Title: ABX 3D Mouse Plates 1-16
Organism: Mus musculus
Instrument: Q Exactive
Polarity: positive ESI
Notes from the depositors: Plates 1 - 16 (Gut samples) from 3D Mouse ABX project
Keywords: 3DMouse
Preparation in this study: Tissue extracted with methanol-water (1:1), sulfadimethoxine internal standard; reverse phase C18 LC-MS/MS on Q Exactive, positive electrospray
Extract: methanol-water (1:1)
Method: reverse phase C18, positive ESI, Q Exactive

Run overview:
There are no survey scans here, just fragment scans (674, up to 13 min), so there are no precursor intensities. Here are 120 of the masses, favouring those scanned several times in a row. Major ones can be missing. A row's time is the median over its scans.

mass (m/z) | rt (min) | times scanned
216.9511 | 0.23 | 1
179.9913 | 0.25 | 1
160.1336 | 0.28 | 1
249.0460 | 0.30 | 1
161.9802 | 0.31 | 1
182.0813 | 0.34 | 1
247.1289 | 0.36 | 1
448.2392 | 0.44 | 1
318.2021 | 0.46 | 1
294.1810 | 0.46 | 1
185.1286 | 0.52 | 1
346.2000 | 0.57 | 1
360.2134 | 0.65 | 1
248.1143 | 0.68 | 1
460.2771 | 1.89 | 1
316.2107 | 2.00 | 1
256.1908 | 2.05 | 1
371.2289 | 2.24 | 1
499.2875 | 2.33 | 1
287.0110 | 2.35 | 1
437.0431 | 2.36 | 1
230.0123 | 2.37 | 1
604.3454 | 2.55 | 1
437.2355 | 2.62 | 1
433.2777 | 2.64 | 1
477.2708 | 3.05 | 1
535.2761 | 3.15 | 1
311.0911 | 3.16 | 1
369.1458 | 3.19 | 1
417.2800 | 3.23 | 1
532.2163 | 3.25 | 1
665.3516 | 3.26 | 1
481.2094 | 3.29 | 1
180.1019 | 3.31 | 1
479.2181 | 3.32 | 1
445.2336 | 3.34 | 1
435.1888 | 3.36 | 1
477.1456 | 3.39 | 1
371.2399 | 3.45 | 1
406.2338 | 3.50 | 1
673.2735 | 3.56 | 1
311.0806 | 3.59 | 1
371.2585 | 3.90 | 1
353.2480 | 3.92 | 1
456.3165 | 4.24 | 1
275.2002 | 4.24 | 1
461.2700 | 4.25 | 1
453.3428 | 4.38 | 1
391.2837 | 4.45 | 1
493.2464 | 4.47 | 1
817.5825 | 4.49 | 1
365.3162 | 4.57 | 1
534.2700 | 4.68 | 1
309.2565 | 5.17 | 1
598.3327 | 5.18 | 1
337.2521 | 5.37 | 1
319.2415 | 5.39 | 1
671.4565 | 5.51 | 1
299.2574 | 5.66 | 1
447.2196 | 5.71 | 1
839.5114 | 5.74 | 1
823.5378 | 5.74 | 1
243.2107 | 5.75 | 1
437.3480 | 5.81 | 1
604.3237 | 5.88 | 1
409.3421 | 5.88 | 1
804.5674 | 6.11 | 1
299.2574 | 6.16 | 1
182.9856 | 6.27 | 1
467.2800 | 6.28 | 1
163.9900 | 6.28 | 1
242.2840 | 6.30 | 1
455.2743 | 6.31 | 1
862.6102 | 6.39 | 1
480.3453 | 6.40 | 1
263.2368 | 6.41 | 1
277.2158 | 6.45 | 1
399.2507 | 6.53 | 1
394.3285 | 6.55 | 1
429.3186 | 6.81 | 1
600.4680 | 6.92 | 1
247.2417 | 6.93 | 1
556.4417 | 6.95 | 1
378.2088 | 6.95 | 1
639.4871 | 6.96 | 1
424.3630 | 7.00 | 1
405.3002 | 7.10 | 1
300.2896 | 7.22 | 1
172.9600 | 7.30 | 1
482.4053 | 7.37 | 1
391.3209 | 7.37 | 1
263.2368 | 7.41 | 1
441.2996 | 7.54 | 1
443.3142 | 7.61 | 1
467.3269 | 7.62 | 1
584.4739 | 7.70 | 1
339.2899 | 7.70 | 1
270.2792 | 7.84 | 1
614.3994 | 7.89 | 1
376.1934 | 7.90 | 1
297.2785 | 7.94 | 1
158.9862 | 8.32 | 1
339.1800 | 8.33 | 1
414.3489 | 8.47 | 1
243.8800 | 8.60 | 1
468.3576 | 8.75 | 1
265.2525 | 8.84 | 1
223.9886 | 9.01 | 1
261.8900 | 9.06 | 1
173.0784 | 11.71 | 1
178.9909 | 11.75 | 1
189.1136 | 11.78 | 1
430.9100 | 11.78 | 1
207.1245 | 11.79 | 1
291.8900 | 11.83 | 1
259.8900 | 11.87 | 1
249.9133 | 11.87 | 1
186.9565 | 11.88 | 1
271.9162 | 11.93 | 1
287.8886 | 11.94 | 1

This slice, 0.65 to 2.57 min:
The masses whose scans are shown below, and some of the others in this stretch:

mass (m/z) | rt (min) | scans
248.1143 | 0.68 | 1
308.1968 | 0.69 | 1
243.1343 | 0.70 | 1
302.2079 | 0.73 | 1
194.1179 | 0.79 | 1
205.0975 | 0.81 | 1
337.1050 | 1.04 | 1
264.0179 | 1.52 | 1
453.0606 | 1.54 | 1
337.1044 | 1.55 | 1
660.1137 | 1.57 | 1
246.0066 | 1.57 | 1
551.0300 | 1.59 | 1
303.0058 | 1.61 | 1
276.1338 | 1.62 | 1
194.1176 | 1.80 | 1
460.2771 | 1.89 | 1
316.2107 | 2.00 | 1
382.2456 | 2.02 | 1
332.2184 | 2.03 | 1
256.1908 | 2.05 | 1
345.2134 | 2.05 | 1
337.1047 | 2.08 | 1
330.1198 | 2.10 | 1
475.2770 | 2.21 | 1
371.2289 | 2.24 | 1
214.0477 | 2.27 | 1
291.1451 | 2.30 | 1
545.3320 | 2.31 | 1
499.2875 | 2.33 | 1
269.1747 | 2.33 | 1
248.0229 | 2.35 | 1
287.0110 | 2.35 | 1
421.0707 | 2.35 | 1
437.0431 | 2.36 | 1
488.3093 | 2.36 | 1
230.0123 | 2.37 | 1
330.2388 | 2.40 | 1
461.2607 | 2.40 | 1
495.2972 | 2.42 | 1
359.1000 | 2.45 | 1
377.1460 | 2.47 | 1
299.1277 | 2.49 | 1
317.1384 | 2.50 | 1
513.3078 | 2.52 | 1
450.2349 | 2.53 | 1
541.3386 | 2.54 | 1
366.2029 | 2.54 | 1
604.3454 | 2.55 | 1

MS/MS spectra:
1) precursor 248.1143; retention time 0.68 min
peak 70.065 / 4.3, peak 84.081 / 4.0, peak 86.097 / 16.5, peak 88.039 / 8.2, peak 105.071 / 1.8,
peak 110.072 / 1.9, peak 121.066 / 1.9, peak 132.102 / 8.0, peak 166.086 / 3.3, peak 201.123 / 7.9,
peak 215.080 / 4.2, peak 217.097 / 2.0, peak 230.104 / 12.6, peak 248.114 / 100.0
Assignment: [M+H]+ of C10H18N2O3S; a weak lead is Methionylproline, CSCCC(N)C(=O)N1CCCC1C(=O)O or something close to it. What was isolated is the M+1 isotope of that ion. Confidence 0.52.

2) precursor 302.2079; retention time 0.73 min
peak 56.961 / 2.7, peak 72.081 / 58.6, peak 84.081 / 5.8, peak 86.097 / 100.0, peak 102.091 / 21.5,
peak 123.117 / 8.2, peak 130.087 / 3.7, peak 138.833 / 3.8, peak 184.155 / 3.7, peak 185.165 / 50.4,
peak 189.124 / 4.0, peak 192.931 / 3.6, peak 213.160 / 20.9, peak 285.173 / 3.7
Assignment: [M+H]+ of C14H27N3O4; a weak lead is Ile-Val-Ala, CCC(C)C(N)C(=O)NC(C(=O)NC(C)C(=O)O)C(C)C or something close to it. Confidence 0.51.
Chance of each structure for C14H27N3O4 [M+H]+:
  Ile-Val-Ala, CCC(C)C(N)C(=O)NC(C(=O)NC(C)C(=O)O)C(C)C, p=0.24
  Val-Ile-Ala, CCC(C)C(NC(=O)C(N)C(C)C)C(=O)NC(C)C(=O)O, p=0.04
  Leu-Val-Ala, CC(C)CC(N)C(=O)NC(C(=O)NC(C)C(=O)O)C(C)C, p=0.03
  none of these, p=0.69
Peak assignments:
  72.081 C4H10N+
  84.081 C5H10N+
  86.097 C5H12N+
  102.091 C5H12NO+
  123.117 C9H15+
  185.165 C10H21N2O+
  189.124 C8H17N2O3+
  213.160 C11H21N2O2+ (C3H7NO2 lost)

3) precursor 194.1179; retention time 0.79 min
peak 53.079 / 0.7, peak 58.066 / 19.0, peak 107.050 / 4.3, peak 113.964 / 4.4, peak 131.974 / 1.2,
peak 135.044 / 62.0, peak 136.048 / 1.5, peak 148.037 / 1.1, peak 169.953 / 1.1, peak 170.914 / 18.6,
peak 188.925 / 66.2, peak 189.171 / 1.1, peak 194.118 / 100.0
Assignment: The ion is C11H16NO2+.

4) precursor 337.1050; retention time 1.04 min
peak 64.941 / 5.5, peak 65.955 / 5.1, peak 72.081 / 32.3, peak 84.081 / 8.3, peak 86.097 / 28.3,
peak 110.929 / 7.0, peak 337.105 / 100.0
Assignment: Low-mass fragments fit 86.097 C5H12N+, 84.081 C5H10N+, 72.081 C4H10N+. Often a marker: 86.097 (leucine or isoleucine immonium), 84.081 (lysine or pipecolate immonium); isomers are possible.

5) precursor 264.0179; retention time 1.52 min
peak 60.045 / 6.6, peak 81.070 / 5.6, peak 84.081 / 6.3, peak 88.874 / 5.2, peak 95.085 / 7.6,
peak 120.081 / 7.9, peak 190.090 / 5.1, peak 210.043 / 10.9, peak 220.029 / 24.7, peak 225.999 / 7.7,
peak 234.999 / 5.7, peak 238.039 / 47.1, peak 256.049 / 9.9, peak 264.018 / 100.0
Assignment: Losses from the precursor: CO2 to 220.029. Low-mass fragments fit 81.070 C6H9+, 60.045 C2H6NO+.

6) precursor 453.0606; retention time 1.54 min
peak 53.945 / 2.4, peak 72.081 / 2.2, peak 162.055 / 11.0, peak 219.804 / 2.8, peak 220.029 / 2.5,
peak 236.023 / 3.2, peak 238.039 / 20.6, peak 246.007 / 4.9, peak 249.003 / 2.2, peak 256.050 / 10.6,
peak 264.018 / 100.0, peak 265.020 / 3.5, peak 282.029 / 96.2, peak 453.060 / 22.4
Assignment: Ranked ion formulas (unconfirmed): C18H17N2O10S+, score 0.14.

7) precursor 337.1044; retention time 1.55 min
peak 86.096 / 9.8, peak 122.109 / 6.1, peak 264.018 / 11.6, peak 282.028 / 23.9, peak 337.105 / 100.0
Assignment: Best ion formula, uncertain: C15H18N3O4S+. What was isolated is the M+1 isotope of that ion.

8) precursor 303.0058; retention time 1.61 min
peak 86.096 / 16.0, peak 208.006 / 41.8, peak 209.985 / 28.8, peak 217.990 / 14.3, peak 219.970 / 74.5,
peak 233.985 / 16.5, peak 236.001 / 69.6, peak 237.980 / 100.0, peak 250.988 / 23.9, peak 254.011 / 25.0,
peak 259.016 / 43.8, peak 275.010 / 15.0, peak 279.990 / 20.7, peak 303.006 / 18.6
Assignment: Reads as iron adduct ion (FeC12H11N2O4+). Confidence 0.75.

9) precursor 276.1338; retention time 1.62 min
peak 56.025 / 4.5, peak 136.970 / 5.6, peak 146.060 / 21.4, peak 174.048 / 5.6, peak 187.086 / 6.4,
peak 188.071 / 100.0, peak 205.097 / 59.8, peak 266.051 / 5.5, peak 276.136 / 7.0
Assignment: [M+H]+ of C14H17N3O3; probably Alanyl-tryptophan, CC(N)C(=O)NC(Cc1c[nH]c2ccccc12)C(=O)O or a near isomer. Confidence 0.72. Class: Carboxylic acids and derivatives.
Peak assignments:
  146.060 C9H8NO+
  187.086 C11H11N2O+ (C3H7NO2 lost)
  188.071 C11H10NO2+ (C3H8N2O lost)
  205.097 C11H13N2O2+ (C3H5NO lost)
  276.136 precursor

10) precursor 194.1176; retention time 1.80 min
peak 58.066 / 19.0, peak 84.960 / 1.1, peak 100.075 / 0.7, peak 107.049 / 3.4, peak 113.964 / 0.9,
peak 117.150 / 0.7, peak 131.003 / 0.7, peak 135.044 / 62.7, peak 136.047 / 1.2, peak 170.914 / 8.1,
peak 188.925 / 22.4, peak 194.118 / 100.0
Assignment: [M]+ of C11H16NO2; a weak lead is (4-carboxyphenyl)methyl-trimethylazanium, C[N+](C)(C)Cc1ccc(C(=O)O)cc1 or something close to it. Confidence 0.52. Class: Benzene and substituted derivatives.
Chance of each structure for C11H16NO2 [M]+:
  (4-carboxyphenyl)methyl-trimethylazanium, C[N+](C)(C)Cc1ccc(C(=O)O)cc1, p=0.43
  (3-carboxyphenyl)methyl-trimethylazanium, C[N+](C)(C)Cc1cccc(C(=O)O)c1, p=0.03
  none of these, p=0.54
Peak assignments:
  58.066 C3H8N+
  107.049 C7H7O+ (C4H9NO lost)
  135.044 C8H7O2+ (C3H9N lost)
  194.118 precursor

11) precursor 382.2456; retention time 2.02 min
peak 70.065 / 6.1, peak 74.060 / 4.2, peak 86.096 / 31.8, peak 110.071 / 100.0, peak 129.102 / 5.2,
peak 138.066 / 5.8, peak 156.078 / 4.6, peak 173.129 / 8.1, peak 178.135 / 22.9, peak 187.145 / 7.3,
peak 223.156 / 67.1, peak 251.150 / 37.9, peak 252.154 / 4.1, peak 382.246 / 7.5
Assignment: C18H32N5O4+; most likely C18H31N5O4 as [M+H]+. No structure assigned. Confidence 0.99. Class: Polypeptides.
Chance of each structure for C18H31N5O4 [M+H]+:
  CC(C)CC(NC(=O)C(CC(C)C)NC(=O)C(N)Cc1cnc[nH]1)C(=O)O, p=0.16
  CCC(C)C(NC(=O)C(CC(C)C)NC(=O)C(N)Cc1cnc[nH]1)C(=O)O, p=0.08
  CCC(C)C(NC(=O)C(NC(=O)C(N)Cc1cnc[nH]1)C(C)CC)C(=O)O, p=0.08
  CCC(C)C(NC(=O)C(N)Cc1cnc[nH]1)C(=O)NC(CC(C)C)C(=O)O, p=0.06
  none of these, p=0.62
Peak assignments:
  70.065 C4H8N+
  74.060 C3H8NO+
  86.096 C5H12N+
  110.071 C5H8N3+
  129.102 C6H13N2O+
  138.066 C6H8N3O+
  156.078 C6H10N3O2+
  173.129 C8H17N2O2+
  178.135 C10H16N3+
  187.145 C9H19N2O2+
  223.156 C11H19N4O+
  251.150 C12H19N4O2+
  382.246 precursor

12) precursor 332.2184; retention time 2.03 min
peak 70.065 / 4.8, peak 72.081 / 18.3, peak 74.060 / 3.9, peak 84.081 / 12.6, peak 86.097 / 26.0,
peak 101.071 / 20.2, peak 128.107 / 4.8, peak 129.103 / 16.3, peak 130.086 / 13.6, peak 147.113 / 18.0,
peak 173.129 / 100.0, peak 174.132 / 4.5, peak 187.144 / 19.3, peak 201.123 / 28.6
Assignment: C15H30N3O5+; most likely C15H29N3O5 as [M+H]+. No structure assigned. Confidence 0.96.
Chance of each structure for C15H29N3O5 [M+H]+:
  Thr-Val-Leu, CC(C)CC(NC(=O)C(NC(=O)C(N)C(C)O)C(C)C)C(=O)O, p=0.20
  Thr-Val-Ile, CCC(C)C(NC(=O)C(NC(=O)C(N)C(C)O)C(C)C)C(=O)O, p=0.14
  none of these, p=0.66
Peak assignments:
  70.065 C4H8N+
  72.081 C4H10N+
  84.081 C5H10N+
  86.097 C5H12N+
  101.071 C4H9N2O+
  128.107 C7H14NO+
  129.103 C6H13N2O+
  130.086 C6H12NO2+
  147.113 C6H15N2O2+
  173.129 C8H17N2O2+
  187.144 C9H19N2O2+
  201.123 C9H17N2O3+

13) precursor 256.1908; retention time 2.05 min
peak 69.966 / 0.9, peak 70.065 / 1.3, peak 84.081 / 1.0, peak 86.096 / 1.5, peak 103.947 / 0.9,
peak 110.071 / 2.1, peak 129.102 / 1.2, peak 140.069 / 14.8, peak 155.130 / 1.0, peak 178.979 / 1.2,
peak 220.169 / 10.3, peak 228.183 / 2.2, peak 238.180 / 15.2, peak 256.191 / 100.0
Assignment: Best ion formula, uncertain: C14H26NO3+. Confidence 0.72.
Peak assignments:
  70.065 C4H8N+
  84.081 C5H10N+
  86.096 C5H12N+
  220.169 C14H22NO+ (2 H2O lost)
  238.180 C14H24NO2+ (H2O lost)
  256.191 precursor

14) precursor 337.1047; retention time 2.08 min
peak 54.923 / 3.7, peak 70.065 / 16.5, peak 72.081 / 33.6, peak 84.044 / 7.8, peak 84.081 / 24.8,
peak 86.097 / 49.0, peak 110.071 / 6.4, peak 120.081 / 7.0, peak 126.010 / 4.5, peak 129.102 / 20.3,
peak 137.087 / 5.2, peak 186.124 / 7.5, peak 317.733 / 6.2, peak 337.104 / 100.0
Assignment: Low-mass fragments fit 129.102 C6H13N2O+, 120.081 C8H10N+, 110.071 C5H8N3+, 86.097 C5H12N+, 84.081 C5H10N+, 84.044 C4H6NO+, 72.081 C4H10N+, 70.065 C4H8N+. Often a marker: 86.097 (leucine or isoleucine immonium), 84.081 (lysine or pipecolate immonium), 84.044 (glutamate or glutamine fragment); isomers are possible.

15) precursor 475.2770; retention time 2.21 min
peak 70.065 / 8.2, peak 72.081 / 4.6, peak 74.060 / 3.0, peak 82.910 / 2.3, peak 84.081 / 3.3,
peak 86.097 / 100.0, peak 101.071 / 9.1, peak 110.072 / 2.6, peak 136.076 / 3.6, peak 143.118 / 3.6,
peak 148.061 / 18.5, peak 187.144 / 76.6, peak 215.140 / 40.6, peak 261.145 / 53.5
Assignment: Best ion formula, uncertain: C21H39N4O8+. Confidence 0.90.
Peak assignments:
  70.065 C4H8N+
  72.081 C4H10N+
  86.097 C5H12N+
  101.071 C4H9N2O+
  148.061 C5H10NO4+
  187.144 C9H19N2O2+
  215.140 C10H19N2O3+
  261.145 C11H21N2O5+

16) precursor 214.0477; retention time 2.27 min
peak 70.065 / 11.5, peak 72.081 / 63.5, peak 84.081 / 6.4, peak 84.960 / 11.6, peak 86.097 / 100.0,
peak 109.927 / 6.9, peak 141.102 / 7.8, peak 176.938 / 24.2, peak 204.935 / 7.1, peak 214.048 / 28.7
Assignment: Best ion formula, uncertain: C10H9NNaO3+. This spectrum alone may not be enough to confirm it. Much of the strong signal is not assigned to this ion.

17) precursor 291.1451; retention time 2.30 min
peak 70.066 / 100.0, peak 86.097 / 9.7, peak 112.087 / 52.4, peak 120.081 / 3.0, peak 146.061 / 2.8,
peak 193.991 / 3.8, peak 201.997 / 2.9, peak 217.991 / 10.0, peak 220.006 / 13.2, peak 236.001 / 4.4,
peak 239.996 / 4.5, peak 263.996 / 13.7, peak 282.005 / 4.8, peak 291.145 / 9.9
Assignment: Ranked ion formulas (unconfirmed): C14H19N4O3+, score 0.28. Low-mass fragments fit 112.087 C5H10N3+, 86.097 C5H12N+, 70.066 C4H8N+. Often a marker: 70.066 (proline immonium); isomers are possible.

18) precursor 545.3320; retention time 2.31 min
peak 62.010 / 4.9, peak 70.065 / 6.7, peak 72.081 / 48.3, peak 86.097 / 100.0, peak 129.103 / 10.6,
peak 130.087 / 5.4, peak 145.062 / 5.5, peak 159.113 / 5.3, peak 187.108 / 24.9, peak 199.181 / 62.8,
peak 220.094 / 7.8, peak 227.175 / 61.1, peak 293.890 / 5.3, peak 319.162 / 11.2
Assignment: Best ion formula, uncertain: C24H45N6O8+. Confidence 0.69.
Peak assignments:
  70.065 C4H8N+
  72.081 C4H10N+
  86.097 C5H12N+
  129.103 C6H13N2O+
  130.087 C6H12NO2+
  145.062 C5H9N2O3+
  159.113 C7H15N2O2+
  187.108 C8H15N2O3+
  199.181 C11H23N2O+
  220.094 C7H14N3O5+
  227.175 C12H23N2O2+
  319.162 C12H23N4O6+

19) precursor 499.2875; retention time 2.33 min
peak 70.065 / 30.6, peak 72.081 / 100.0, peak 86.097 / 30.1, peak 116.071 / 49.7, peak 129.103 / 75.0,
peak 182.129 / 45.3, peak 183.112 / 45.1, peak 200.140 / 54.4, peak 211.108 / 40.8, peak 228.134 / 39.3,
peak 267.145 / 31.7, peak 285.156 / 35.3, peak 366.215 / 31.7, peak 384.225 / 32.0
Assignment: C22H39N6O7+; most likely C22H38N6O7 as [M+H]+. No structure assigned. Confidence 0.84. Class: Polypeptides.
Chance of each structure for C22H38N6O7 [M+H]+:
  CC(C)C(NC(=O)C(N)CCC(N)=O)C(=O)NCC(=O)NC(C(=O)N1CCCC1C(=O)O)C(C)C (in silico), p=0.12
  none of these, p=0.88
Peak assignments:
  70.065 C4H8N+
  72.081 C4H10N+
  86.097 C5H12N+
  116.071 C5H10NO2+
  129.103 C6H13N2O+
  182.129 C9H16N3O+
  183.112 C9H15N2O2+
  200.140 C9H18N3O2+
  211.108 C10H15N2O3+
  228.134 C10H18N3O3+
  285.156 C12H21N4O4+
  366.215 C17H28N5O4+
  384.225 C17H30N5O5+

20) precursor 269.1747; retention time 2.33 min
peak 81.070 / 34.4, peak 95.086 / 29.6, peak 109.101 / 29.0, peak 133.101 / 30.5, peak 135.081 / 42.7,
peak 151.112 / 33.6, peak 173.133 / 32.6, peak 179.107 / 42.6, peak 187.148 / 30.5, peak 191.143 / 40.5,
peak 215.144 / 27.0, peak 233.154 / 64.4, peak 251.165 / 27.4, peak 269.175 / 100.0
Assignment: Losses from the precursor: H2O to 251.165, 2 H2O to 233.154, 3 H2O to 215.144. Low-mass fragments fit 151.112 C10H15O+, 135.081 C9H11O+, 133.101 C10H13+, 109.101 C8H13+, 95.086 C7H11+, 81.070 C6H9+.

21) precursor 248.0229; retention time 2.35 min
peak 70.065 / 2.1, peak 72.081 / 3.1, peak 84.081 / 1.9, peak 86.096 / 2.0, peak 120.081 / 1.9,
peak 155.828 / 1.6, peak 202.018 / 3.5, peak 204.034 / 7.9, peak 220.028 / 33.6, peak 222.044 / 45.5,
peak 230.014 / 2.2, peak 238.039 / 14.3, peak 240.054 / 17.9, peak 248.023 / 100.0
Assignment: Reads as calcium adduct ion (CaC10H10NO4+). Confidence 0.82.

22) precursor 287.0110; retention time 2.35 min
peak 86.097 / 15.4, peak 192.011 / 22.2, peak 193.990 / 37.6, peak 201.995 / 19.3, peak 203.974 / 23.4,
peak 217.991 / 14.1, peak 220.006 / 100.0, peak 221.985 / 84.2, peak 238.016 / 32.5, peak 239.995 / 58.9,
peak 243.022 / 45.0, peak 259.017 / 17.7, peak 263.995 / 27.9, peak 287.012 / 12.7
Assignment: Reads as iron adduct ion (FeC12H11N2O3+). Confidence 0.81.

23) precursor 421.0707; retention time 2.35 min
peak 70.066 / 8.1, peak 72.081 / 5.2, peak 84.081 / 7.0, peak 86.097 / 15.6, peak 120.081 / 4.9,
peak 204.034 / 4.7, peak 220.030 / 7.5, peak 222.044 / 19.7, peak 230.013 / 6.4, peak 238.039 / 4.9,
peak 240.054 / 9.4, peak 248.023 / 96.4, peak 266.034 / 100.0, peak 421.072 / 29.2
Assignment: Ranked ion formulas (unconfirmed): C18H17N2O8S+, score 0.23. Low-mass fragments fit 86.097 C5H12N+, 84.081 C5H10N+, 72.081 C4H10N+, 70.066 C4H8N+. Often a marker: 86.097 (leucine or isoleucine immonium); isomers are possible.

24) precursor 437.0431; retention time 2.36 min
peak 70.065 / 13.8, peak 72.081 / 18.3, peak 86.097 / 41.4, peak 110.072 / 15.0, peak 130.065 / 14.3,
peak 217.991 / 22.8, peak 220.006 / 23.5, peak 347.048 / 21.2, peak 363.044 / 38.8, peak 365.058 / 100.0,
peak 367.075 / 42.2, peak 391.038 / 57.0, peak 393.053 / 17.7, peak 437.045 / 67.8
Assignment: Losses from the precursor: CO2 to 393.053, CH2O2 to 391.038, C2H2O3 to 363.044. Low-mass fragments fit 130.065 C9H8N+, 110.072 C5H8N3+, 86.097 C5H12N+, 72.081 C4H10N+, 70.065 C4H8N+. Often a marker: 110.072 (histidine immonium), 86.097 (leucine or isoleucine immonium); isomers are possible.

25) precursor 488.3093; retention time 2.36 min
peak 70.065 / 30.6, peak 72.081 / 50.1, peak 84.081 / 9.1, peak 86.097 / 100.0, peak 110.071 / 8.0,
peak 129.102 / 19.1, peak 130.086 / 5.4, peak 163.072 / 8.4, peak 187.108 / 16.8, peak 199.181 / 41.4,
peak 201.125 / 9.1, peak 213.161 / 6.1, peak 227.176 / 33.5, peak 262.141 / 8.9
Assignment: Low-mass fragments fit 129.102 C6H13N2O+, 110.071 C5H8N3+, 86.097 C5H12N+, 84.081 C5H10N+, 72.081 C4H10N+, 70.065 C4H8N+. Often a marker: 86.097 (leucine or isoleucine immonium), 70.065 (proline immonium); isomers are possible.

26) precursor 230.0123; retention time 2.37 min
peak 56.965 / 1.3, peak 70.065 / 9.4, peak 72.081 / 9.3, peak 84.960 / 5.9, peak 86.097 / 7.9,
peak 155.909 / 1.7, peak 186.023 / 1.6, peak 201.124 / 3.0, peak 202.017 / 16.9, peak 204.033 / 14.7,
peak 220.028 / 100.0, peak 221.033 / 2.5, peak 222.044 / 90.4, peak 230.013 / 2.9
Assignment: Losses from the precursor: CO to 202.017.

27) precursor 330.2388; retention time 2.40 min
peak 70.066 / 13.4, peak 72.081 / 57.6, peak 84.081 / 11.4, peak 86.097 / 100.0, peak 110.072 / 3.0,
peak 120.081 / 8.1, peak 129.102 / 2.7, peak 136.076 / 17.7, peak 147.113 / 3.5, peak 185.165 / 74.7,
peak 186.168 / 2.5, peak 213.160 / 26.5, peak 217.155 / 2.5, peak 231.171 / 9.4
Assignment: C16H32N3O4+; most likely C16H31N3O4 as [M+H]+. No structure assigned. Confidence 1.00. Class: Polypeptides.
Chance of each structure for C16H31N3O4 [M+H]+:
  Leu-Val-Val, CC(C)CC(N)C(=O)NC(C(=O)NC(C(=O)O)C(C)C)C(C)C, p=0.11
  Ile-Val-Val, CCC(C)C(N)C(=O)NC(C(=O)NC(C(=O)O)C(C)C)C(C)C, p=0.05
  Val-Ile-Val, CCC(C)C(NC(=O)C(N)C(C)C)C(=O)NC(C(=O)O)C(C)C, p=0.05
  Val-Leu-Val, CC(C)CC(NC(=O)C(N)C(C)C)C(=O)NC(C(=O)O)C(C)C, p=0.03
  none of these, p=0.76
Peak assignments:
  70.066 C4H8N+
  72.081 C4H10N+
  84.081 C5H10N+
  86.097 C5H12N+
  120.081 C8H10N+
  136.076 C8H10NO+
  185.165 C10H21N2O+
  213.160 C11H21N2O2+
  231.171 C11H23N2O3+ (C5H9NO lost)

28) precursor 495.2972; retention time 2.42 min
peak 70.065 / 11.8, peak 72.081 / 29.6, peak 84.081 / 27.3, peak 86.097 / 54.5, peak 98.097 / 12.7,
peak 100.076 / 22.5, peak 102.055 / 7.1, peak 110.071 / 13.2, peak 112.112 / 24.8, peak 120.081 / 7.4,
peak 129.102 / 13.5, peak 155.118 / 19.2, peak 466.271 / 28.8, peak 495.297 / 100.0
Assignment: C28H39N4O4+; most likely C28H38N4O4 as [M+H]+. No structure assigned. Confidence 0.83.
Chance of each structure for C28H38N4O4 [M+H]+:
  O=C1CC2NCCCNCCCCN(CCCN1)C(=O)CCc1ccc(O)c(c1)Oc1ccc2cc1 (in silico), p=0.17
  none of these, p=0.83
Peak assignments:
  70.065 C4H8N+
  72.081 C4H10N+
  84.081 C5H10N+
  86.097 C5H12N+
  98.097 C6H12N+
  100.076 C5H10NO+
  102.055 C4H8NO2+
  110.071 C5H8N3+
  112.112 C7H14N+
  120.081 C8H10N+
  129.102 C6H13N2O+
  155.118 C8H15N2O+
  466.271 C27H36N3O4+ (CH3N lost)
  495.297 precursor

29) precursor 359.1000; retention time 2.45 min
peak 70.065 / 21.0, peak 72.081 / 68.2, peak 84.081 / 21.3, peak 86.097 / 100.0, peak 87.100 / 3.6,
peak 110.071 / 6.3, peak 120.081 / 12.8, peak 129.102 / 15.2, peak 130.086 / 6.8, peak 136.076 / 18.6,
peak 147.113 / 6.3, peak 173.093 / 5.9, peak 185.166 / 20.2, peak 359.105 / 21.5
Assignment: Best ion formula, uncertain: C19H16N2NaO4+. This ion alone may not settle the call.

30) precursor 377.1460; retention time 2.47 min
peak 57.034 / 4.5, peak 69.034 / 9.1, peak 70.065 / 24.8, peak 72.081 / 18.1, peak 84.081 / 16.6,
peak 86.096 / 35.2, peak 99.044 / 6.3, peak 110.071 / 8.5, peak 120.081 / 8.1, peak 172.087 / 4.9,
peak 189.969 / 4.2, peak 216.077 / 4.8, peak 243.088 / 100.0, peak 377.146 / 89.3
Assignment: Likely Riboflavin, Cc1cc2nc3c(=O)[nH]c(=O)nc-3n(CC(O)C(O)C(O)CO)c2cc1C (C17H20N4O6, [M+H]+). Confidence 0.86. Class: Pteridines and derivatives.
Chance of each structure for C17H20N4O6 [M+H]+:
  Riboflavin, Cc1cc2nc3c(=O)[nH]c(=O)nc-3n(CC(O)C(O)C(O)CO)c2cc1C, p=0.86
  none of these, p=0.14
Peak assignments:
  57.034 C3H5O+
  69.034 C4H5O+
  70.065 C4H8N+
  72.081 C4H10N+
  84.081 C5H10N+
  86.096 C5H12N+
  99.044 C5H7O2+
  110.071 C5H8N3+
  120.081 C8H10N+
  172.087 C10H10N3+
  216.077 C11H10N3O2+
  377.146 precursor

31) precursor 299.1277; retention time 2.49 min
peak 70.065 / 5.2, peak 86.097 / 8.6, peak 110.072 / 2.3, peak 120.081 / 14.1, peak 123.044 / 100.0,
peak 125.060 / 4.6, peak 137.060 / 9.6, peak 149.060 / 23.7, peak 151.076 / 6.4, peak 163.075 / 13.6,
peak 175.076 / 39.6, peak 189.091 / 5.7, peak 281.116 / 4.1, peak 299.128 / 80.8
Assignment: Low-mass fragments fit 123.044 C7H7O2+, 120.081 C8H10N+, 86.097 C5H12N+, 70.065 C4H8N+.

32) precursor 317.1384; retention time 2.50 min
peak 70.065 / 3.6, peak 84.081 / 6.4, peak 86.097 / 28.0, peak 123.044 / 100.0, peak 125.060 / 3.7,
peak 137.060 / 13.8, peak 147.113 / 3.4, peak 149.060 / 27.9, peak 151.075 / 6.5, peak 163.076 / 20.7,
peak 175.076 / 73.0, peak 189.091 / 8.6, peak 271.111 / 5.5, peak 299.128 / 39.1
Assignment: Losses from the precursor: H2O to 299.128. Low-mass fragments fit 123.044 C7H7O2+, 86.097 C5H12N+, 84.081 C5H10N+. Often a marker: 86.097 (leucine or isoleucine immonium); isomers are possible.

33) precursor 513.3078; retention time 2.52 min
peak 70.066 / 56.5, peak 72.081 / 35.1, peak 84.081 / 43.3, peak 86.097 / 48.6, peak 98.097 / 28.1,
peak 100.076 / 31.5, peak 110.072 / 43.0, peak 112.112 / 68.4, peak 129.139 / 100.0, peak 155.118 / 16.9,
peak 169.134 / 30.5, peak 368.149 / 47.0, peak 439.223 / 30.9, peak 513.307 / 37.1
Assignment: Low-mass fragments fit 169.134 C9H17N2O+, 129.139 C7H17N2+, 112.112 C7H14N+, 110.072 C5H8N3+, 100.076 C5H10NO+, 98.097 C6H12N+, 86.097 C5H12N+, 84.081 C5H10N+, 72.081 C4H10N+, 70.066 C4H8N+. Often a marker: 110.072 (histidine immonium), 86.097 (leucine or isoleucine immonium), 84.081 (lysine or pipecolate immonium); isomers are possible.

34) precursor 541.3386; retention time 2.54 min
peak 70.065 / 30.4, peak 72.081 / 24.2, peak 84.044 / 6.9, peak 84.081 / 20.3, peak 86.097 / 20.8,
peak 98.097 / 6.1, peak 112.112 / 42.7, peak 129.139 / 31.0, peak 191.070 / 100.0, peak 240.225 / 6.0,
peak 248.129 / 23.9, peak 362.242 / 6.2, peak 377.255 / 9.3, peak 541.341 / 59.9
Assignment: C30H45N4O5+; most likely C30H44N4O5 as [M+H]+. No structure assigned. Confidence 0.85.
Chance of each structure for C30H44N4O5 [M+H]+:
  COc1ccc(C=CC(=O)NCCCNCCCCNCCCNC(=O)CCc2ccc(O)cc2)cc1OC (in silico), p=0.06
  COc1ccc(C=CC(=O)NCCCNCCCCN(CCCN)C(=O)CCc2ccc(O)cc2)cc1OC (in silico), p=0.04
  none of these, p=0.90
Peak assignments:
  70.065 C4H8N+
  72.081 C4H10N+
  84.044 C4H6NO+
  84.081 C5H10N+
  86.097 C5H12N+
  98.097 C6H12N+
  112.112 C7H14N+
  129.139 C7H17N2+
  191.070 C11H11O3+
  248.129 C14H18NO3+
  377.255 C20H33N4O3+
  541.341 precursor

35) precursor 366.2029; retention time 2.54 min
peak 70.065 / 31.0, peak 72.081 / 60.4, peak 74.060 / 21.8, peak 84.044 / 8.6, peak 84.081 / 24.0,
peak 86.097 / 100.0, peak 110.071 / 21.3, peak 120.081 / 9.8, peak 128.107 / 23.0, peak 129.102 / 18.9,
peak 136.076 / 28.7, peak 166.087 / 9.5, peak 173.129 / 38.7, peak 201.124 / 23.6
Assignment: [M+H]+ of C18H27N3O5; a weak lead is Ser-Ile-Phe, CCC(C)C(NC(=O)C(N)CO)C(=O)NC(Cc1ccccc1)C(=O)O or something close to it. Confidence 0.51.
Peak assignments:
  70.065 C4H8N+
  72.081 C4H10N+
  74.060 C3H8NO+
  84.044 C4H6NO+
  84.081 C5H10N+
  86.097 C5H12N+
  110.071 C5H8N3+
  120.081 C8H10N+
  128.107 C7H14NO+
  129.102 C6H13N2O+
  136.076 C8H10NO+
  166.087 C9H12NO2+
  173.129 C8H17N2O2+
  201.124 C9H17N2O3+

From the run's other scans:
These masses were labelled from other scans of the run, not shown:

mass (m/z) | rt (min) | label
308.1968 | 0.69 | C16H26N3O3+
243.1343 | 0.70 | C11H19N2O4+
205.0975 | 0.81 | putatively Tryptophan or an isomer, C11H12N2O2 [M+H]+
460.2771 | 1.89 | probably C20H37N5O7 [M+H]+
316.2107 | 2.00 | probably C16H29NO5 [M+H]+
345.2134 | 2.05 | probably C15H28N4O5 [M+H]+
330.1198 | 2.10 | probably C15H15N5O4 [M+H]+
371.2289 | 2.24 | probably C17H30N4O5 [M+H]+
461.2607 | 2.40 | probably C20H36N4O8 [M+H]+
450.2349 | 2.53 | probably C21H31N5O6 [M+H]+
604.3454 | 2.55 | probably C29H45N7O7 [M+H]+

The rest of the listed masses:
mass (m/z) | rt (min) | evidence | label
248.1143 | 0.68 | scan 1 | perhaps an isotope peak of C10H19N2O3S+
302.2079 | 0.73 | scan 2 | tentatively Ile-Val-Ala or an isomer, C14H27N3O4 [M+H]+
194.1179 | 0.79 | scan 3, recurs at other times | probably C11H16NO2+ (perhaps background, or a peak's tail)
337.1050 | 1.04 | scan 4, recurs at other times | unknown (perhaps background, or a peak's tail)
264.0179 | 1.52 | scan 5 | unknown
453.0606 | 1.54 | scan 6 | unknown
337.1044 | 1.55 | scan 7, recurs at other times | perhaps an isotope peak of C15H18N3O4S+ (perhaps background, or a peak's tail)
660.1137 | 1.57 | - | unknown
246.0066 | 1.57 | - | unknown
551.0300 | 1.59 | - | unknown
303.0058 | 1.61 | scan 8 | probably an iron adduct ion
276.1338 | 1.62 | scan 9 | likely Alanyl-tryptophan or an isomer, C14H17N3O3 [M+H]+
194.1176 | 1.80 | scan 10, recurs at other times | tentatively (4-carboxyphenyl)methyl-trimethylazanium or an isomer, C11H16NO2 [M]+, usually a lab contaminant (perhaps background, or a peak's tail)
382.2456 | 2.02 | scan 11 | probably C18H31N5O4 [M+H]+
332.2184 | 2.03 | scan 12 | probably C15H29N3O5 [M+H]+
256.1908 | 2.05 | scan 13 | tentatively C14H26NO3+
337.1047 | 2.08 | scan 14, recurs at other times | unknown (perhaps background, or a peak's tail)
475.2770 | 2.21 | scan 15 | tentatively C21H39N4O8+
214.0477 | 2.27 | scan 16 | tentatively C10H9NNaO3+ (the spectrum may be mixed)
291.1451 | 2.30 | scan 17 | unknown
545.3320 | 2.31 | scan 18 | tentatively C24H45N6O8+
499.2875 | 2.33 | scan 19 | probably C22H38N6O7 [M+H]+
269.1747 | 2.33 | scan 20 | unknown
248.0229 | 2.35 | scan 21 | probably a calcium adduct ion
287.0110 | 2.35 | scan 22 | probably an iron adduct ion
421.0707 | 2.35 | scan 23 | unknown
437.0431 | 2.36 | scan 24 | unknown
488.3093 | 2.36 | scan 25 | unknown
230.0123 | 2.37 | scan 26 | unknown
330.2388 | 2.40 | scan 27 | probably C16H31N3O4 [M+H]+
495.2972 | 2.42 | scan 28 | probably C28H38N4O4 [M+H]+
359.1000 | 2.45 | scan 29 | tentatively C19H16N2NaO4+
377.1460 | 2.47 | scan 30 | likely Riboflavin, C17H20N4O6 [M+H]+
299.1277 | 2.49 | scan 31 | unknown
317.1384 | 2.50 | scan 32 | unknown
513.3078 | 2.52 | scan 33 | unknown
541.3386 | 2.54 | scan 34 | probably C30H44N4O5 [M+H]+
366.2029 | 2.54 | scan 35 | tentatively Ser-Ile-Phe or an isomer, C18H27N3O5 [M+H]+